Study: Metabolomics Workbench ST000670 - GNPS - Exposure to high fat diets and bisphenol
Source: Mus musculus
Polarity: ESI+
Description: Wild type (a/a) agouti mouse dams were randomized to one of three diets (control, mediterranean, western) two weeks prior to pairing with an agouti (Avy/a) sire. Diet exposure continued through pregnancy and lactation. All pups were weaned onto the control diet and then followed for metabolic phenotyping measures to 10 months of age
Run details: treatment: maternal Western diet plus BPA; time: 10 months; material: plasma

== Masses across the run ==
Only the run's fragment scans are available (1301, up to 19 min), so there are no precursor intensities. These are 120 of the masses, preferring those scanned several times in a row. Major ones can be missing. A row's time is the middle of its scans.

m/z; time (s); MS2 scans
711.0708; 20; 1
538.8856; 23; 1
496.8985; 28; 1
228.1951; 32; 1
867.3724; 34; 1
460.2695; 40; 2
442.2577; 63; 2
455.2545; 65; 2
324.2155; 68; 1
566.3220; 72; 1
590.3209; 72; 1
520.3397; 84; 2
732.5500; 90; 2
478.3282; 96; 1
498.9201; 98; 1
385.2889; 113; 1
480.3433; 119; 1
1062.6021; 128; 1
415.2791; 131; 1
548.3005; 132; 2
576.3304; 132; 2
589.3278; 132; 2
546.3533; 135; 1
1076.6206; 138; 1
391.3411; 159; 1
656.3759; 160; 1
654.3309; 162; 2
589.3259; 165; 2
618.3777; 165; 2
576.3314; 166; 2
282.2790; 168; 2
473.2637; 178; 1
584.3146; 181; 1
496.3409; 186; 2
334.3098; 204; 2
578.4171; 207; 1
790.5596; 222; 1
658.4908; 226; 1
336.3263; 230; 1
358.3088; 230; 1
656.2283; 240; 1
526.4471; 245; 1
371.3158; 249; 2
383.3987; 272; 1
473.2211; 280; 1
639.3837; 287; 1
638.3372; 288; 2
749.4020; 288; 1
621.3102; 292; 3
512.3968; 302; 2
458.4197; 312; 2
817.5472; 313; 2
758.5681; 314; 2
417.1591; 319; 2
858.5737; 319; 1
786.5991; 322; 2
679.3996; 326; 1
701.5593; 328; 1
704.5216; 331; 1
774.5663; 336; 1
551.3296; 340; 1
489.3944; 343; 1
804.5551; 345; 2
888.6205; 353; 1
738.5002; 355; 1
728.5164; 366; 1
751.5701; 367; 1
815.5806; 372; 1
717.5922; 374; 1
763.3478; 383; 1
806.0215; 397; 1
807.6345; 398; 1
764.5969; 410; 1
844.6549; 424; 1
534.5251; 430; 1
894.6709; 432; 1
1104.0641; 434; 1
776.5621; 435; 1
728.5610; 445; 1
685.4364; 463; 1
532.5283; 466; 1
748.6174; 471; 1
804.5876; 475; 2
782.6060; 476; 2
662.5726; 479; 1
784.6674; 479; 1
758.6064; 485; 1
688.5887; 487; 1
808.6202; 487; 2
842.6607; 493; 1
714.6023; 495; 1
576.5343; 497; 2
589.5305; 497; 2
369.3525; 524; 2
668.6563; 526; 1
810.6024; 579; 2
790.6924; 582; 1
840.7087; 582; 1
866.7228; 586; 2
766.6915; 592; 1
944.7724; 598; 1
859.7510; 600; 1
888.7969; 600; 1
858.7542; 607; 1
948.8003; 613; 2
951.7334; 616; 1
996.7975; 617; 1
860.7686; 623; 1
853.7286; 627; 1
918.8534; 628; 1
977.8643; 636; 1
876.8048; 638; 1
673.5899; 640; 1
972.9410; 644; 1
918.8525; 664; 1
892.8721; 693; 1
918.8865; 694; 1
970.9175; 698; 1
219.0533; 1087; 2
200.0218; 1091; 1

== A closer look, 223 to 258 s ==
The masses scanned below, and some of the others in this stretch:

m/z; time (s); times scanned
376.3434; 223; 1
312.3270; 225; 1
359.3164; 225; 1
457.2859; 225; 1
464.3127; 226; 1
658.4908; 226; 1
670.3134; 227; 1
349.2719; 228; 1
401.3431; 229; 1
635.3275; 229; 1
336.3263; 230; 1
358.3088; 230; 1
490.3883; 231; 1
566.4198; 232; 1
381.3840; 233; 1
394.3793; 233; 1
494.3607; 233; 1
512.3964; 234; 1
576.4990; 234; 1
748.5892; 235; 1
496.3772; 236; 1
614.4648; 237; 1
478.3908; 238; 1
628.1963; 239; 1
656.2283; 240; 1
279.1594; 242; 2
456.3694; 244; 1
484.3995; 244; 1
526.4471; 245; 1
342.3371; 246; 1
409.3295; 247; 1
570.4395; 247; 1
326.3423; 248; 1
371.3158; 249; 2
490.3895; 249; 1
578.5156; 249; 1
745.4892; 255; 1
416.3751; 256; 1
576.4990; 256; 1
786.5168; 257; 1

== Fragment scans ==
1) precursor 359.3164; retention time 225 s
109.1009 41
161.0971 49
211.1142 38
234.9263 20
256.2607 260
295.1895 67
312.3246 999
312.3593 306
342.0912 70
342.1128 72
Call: The ion is C21H43O4+. A better scan would help confirm this. Much of the strong signal is not assigned to this ion.

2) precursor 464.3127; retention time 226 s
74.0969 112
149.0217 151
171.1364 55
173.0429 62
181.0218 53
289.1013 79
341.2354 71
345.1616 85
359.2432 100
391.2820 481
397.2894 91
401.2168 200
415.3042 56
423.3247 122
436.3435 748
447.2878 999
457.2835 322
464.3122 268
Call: Neutral losses: NH3 to 447.2878. Fragments with one fitting formula: 74.0969 C4H12N+. Formula: undetermined. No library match.

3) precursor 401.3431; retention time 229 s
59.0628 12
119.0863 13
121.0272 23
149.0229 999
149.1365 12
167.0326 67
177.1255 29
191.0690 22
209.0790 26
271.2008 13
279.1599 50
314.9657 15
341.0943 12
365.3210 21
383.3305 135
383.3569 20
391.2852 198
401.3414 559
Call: The ion is C27H45O2+. Much of the strong signal is not assigned to this ion.

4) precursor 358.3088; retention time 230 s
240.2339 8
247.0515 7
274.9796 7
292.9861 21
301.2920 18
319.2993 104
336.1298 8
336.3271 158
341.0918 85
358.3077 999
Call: The ion is C22H41NNaO+. Another ion of the same compound would help confirm this.

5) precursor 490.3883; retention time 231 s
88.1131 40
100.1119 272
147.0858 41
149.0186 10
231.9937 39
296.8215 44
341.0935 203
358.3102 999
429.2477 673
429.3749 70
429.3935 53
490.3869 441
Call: Best ion formula, uncertain: C30H52NO4+.
Peak assignments: m/z 490.3869 C30H52NO4+ precursor | m/z 429.3749 C29H49O2+ | m/z 358.3102 C24H40NO+ | m/z 100.1119 C6H14N+

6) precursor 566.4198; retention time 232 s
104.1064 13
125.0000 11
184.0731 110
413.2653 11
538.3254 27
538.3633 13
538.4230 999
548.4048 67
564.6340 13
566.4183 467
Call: Likely the lipid LPC 21:0 (C29H60NO7P, [M+H]+).
Peak assignments: m/z 566.4183 C29H61NO7P+ precursor | m/z 548.4048 C29H59NO6P+ | m/z 538.4230 C28H61NO6P+ | m/z 184.0731 C5H15NO4P+

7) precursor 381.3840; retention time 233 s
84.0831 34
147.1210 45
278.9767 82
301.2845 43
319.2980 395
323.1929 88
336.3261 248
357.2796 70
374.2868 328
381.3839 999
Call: The ion is C24H49N2O+. A better scan would help confirm this.

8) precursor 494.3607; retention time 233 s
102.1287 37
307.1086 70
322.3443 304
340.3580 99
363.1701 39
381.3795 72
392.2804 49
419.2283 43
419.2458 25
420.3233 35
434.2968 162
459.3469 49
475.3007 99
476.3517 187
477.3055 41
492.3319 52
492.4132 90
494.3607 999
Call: Best ion formula, uncertain: C25H53NO6P+.

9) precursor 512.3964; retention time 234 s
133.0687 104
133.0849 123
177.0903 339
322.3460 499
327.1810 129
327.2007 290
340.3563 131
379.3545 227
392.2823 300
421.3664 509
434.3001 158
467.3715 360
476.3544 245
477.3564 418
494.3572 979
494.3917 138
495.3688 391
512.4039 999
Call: Neutral losses: NH3 to 495.3688. Tentative formulas, best first: C29H54NO6+ 0.78. If right, neutral C29H50O6, [M+NH4]+. If C29H54NO6+: fragments: 495.3688 C29H51O6+, 477.3564 C29H49O5+, 467.3715 C28H51O5+, 421.3664 C27H49O3+, 340.3563 C22H46NO+, 327.1810 C17H27O6+, 322.3460 C22H44N+, 177.0903 C11H13O2+. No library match.

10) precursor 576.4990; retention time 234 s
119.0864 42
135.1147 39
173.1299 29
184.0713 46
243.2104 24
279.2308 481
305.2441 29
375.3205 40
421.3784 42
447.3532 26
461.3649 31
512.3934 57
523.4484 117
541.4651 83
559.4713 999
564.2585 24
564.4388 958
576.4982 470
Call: Best ion formula, uncertain: C36H66NO4+.
Peak assignments: m/z 576.4982 C36H66NO4+ precursor | m/z 559.4713 C36H63O4+ | m/z 541.4651 C36H61O3+ | m/z 523.4484 C36H59O2+ | m/z 279.2308 C18H31O2+ | m/z 119.0864 C9H11+

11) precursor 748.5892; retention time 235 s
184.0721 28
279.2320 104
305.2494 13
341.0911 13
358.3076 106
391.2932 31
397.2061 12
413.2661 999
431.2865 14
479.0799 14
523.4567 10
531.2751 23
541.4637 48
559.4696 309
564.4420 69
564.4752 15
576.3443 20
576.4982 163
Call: Tentative formulas, best first: C41H83NO8P+ 0.23. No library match.

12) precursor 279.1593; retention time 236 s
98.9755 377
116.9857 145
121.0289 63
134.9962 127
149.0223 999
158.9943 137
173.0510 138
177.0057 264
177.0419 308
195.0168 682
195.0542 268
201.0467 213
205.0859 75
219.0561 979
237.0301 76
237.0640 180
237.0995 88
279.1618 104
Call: The ion is C16H23O4+. May be an in-source fragment. Much of the strong signal is not assigned to this ion.

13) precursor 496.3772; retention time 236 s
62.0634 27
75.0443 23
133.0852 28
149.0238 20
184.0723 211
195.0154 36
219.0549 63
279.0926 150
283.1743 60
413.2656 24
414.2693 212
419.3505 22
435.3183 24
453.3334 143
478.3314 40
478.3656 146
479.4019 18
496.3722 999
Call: Neutral losses: H2O to 478.3656. Fragments with one fitting formula: 75.0443 C3H7O2+. Formula: undetermined. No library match.

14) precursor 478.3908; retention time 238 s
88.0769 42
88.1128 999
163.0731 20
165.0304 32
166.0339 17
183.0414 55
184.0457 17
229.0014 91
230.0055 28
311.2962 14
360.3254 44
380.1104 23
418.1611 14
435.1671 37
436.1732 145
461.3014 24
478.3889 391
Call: Best ion formula, uncertain: C29H52NO4+. A better scan would help confirm this.
Peak assignments: m/z 478.3889 C29H52NO4+ precursor | m/z 360.3254 C24H42NO+ | m/z 88.1128 C5H14N+ | m/z 88.0769 C4H10NO+

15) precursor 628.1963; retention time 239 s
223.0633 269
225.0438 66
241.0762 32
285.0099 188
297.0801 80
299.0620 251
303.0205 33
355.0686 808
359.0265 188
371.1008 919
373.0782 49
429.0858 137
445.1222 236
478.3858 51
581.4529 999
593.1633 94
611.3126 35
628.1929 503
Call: Likely siloxane background ion.

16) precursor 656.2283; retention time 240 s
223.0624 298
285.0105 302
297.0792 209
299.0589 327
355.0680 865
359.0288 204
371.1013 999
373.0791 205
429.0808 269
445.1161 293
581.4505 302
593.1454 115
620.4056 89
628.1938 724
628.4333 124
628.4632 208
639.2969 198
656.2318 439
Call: Likely siloxane background ion.

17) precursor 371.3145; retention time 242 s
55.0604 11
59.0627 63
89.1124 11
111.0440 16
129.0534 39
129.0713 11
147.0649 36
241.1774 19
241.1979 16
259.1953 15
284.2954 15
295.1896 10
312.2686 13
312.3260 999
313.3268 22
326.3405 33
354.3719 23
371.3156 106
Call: The ion is C22H43O4+. A better scan would help confirm this. Much of the strong signal is not assigned to this ion.

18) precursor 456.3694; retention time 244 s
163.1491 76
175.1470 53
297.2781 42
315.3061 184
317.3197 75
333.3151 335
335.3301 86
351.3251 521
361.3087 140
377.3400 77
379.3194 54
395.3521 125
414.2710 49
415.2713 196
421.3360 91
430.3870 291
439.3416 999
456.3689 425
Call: Best ion formula, uncertain: C26H50NO5+. A better scan would help confirm this.
Peak assignments: m/z 456.3689 C26H50NO5+ precursor | m/z 439.3416 C26H47O5+ | m/z 395.3521 C25H47O3+ | m/z 379.3194 C24H43O3+ | m/z 377.3400 C25H45O2+ | m/z 361.3087 C24H41O2+ | m/z 351.3251 C23H43O2+ | m/z 335.3301 C23H43O+ | m/z 333.3151 C23H41O+ | m/z 317.3197 C23H41+ | m/z 315.3061 C23H39+ | m/z 297.2781 C19H37O2+ | m/z 163.1491 C12H19+

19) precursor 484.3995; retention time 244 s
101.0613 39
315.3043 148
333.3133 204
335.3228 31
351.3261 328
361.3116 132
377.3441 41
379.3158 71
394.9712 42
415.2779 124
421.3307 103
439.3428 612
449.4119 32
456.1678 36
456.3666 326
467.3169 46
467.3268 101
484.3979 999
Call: Neutral losses: C2H4 to 456.3666, C2H7N to 439.3428. Tentative formulas, best first: C28H54NO5+ 0.64. If C28H54NO5+: fragment formulas: 456.3666 C26H50NO5+, 439.3428 C26H47O5+, 421.3307 C26H45O4+, 377.3441 C25H45O2+, 351.3261 C23H43O2+, 333.3133 C23H41O+. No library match.

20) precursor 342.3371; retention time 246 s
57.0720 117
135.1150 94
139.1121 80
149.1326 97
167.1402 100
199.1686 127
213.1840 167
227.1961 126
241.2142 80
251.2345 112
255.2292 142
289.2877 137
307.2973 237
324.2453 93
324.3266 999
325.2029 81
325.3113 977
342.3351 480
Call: The ion is C21H44NO2+.
Peak assignments: m/z 342.3351 C21H44NO2+ precursor | m/z 325.3113 C21H41O2+ | m/z 324.3266 C21H42NO+ | m/z 289.2877 C21H37+ | m/z 213.1840 C13H25O2+ | m/z 199.1686 C12H23O2+ | m/z 149.1326 C11H17+ | m/z 139.1121 C9H15O+

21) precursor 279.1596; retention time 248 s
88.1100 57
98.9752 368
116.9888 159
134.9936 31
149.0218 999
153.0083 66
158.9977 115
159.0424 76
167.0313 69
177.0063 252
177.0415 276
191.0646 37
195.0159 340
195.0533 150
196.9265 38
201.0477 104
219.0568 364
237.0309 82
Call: The ion is C16H23O4+. Much of the strong signal is not assigned to this ion.

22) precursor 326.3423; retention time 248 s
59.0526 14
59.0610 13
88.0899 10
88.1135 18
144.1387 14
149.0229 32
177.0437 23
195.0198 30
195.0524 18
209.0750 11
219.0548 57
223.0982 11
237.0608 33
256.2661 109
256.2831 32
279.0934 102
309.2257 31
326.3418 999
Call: Best ion formula, uncertain: C21H44NO+.

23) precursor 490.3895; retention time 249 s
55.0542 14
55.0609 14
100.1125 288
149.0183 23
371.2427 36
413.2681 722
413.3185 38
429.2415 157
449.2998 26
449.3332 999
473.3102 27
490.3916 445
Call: The ion is C30H52NO4+. A better scan would help confirm this. Much of the strong signal is not assigned to this ion.

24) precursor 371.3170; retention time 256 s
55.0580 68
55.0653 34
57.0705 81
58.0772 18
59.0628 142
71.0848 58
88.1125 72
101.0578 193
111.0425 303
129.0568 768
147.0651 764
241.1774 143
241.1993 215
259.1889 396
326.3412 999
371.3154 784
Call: The ion is C22H43O4+. A better scan would help confirm this.

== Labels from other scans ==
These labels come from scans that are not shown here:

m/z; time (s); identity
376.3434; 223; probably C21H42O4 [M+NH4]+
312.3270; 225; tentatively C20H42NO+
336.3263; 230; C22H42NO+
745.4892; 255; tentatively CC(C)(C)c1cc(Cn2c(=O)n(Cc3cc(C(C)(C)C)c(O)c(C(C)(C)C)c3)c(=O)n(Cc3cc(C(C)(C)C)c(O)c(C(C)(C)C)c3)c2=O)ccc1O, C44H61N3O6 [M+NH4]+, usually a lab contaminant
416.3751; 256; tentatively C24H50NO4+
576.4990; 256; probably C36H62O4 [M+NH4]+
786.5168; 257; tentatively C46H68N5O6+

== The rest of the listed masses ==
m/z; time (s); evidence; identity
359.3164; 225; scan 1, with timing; probably [M+H]+ of the molecule that gives 376.3434 (C21H42O4)
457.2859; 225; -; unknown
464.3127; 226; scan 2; unknown
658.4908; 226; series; likely an ethoxylated polymer, in a series with steps of C2H4O
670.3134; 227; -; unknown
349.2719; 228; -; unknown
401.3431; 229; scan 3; probably C27H45O2+ (the spectrum may be mixed)
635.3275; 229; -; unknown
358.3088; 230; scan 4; probably C22H41NNaO+
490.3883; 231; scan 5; tentatively C30H52NO4+
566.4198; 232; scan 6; likely LPC 21:0, C29H60NO7P [M+H]+
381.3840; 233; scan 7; probably C24H49N2O+
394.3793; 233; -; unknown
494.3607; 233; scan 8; tentatively C25H53NO6P+
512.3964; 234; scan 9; unknown
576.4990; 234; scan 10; tentatively C36H66NO4+
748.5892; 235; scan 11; unknown
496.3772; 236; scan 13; unknown
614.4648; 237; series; likely an ethoxylated polymer, in a series with steps of C2H4O
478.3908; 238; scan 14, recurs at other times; tentatively C29H52NO4+ (perhaps background, or a peak's tail)
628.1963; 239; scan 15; probably a siloxane background ion
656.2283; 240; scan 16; probably a siloxane background ion
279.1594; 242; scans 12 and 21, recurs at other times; probably C16H23O4+ (the spectrum may be mixed) (perhaps background, or a peak's tail)
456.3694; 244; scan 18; tentatively C26H50NO5+
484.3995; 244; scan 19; unknown
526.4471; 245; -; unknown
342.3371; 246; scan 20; C21H44NO2+
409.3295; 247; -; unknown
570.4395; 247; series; likely an ethoxylated polymer, in a series with steps of C2H4O
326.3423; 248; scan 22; tentatively C21H44NO+
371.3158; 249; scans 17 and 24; probably C22H43O4+ (the spectrum may be mixed)
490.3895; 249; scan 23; probably C30H52NO4+ (the spectrum may be mixed)
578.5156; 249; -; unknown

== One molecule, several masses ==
- At 223 s, 2 masses probably come from one molecule, C21H42O4: 376.3434 [M+NH4]+ and 359.3164 [M+H]+.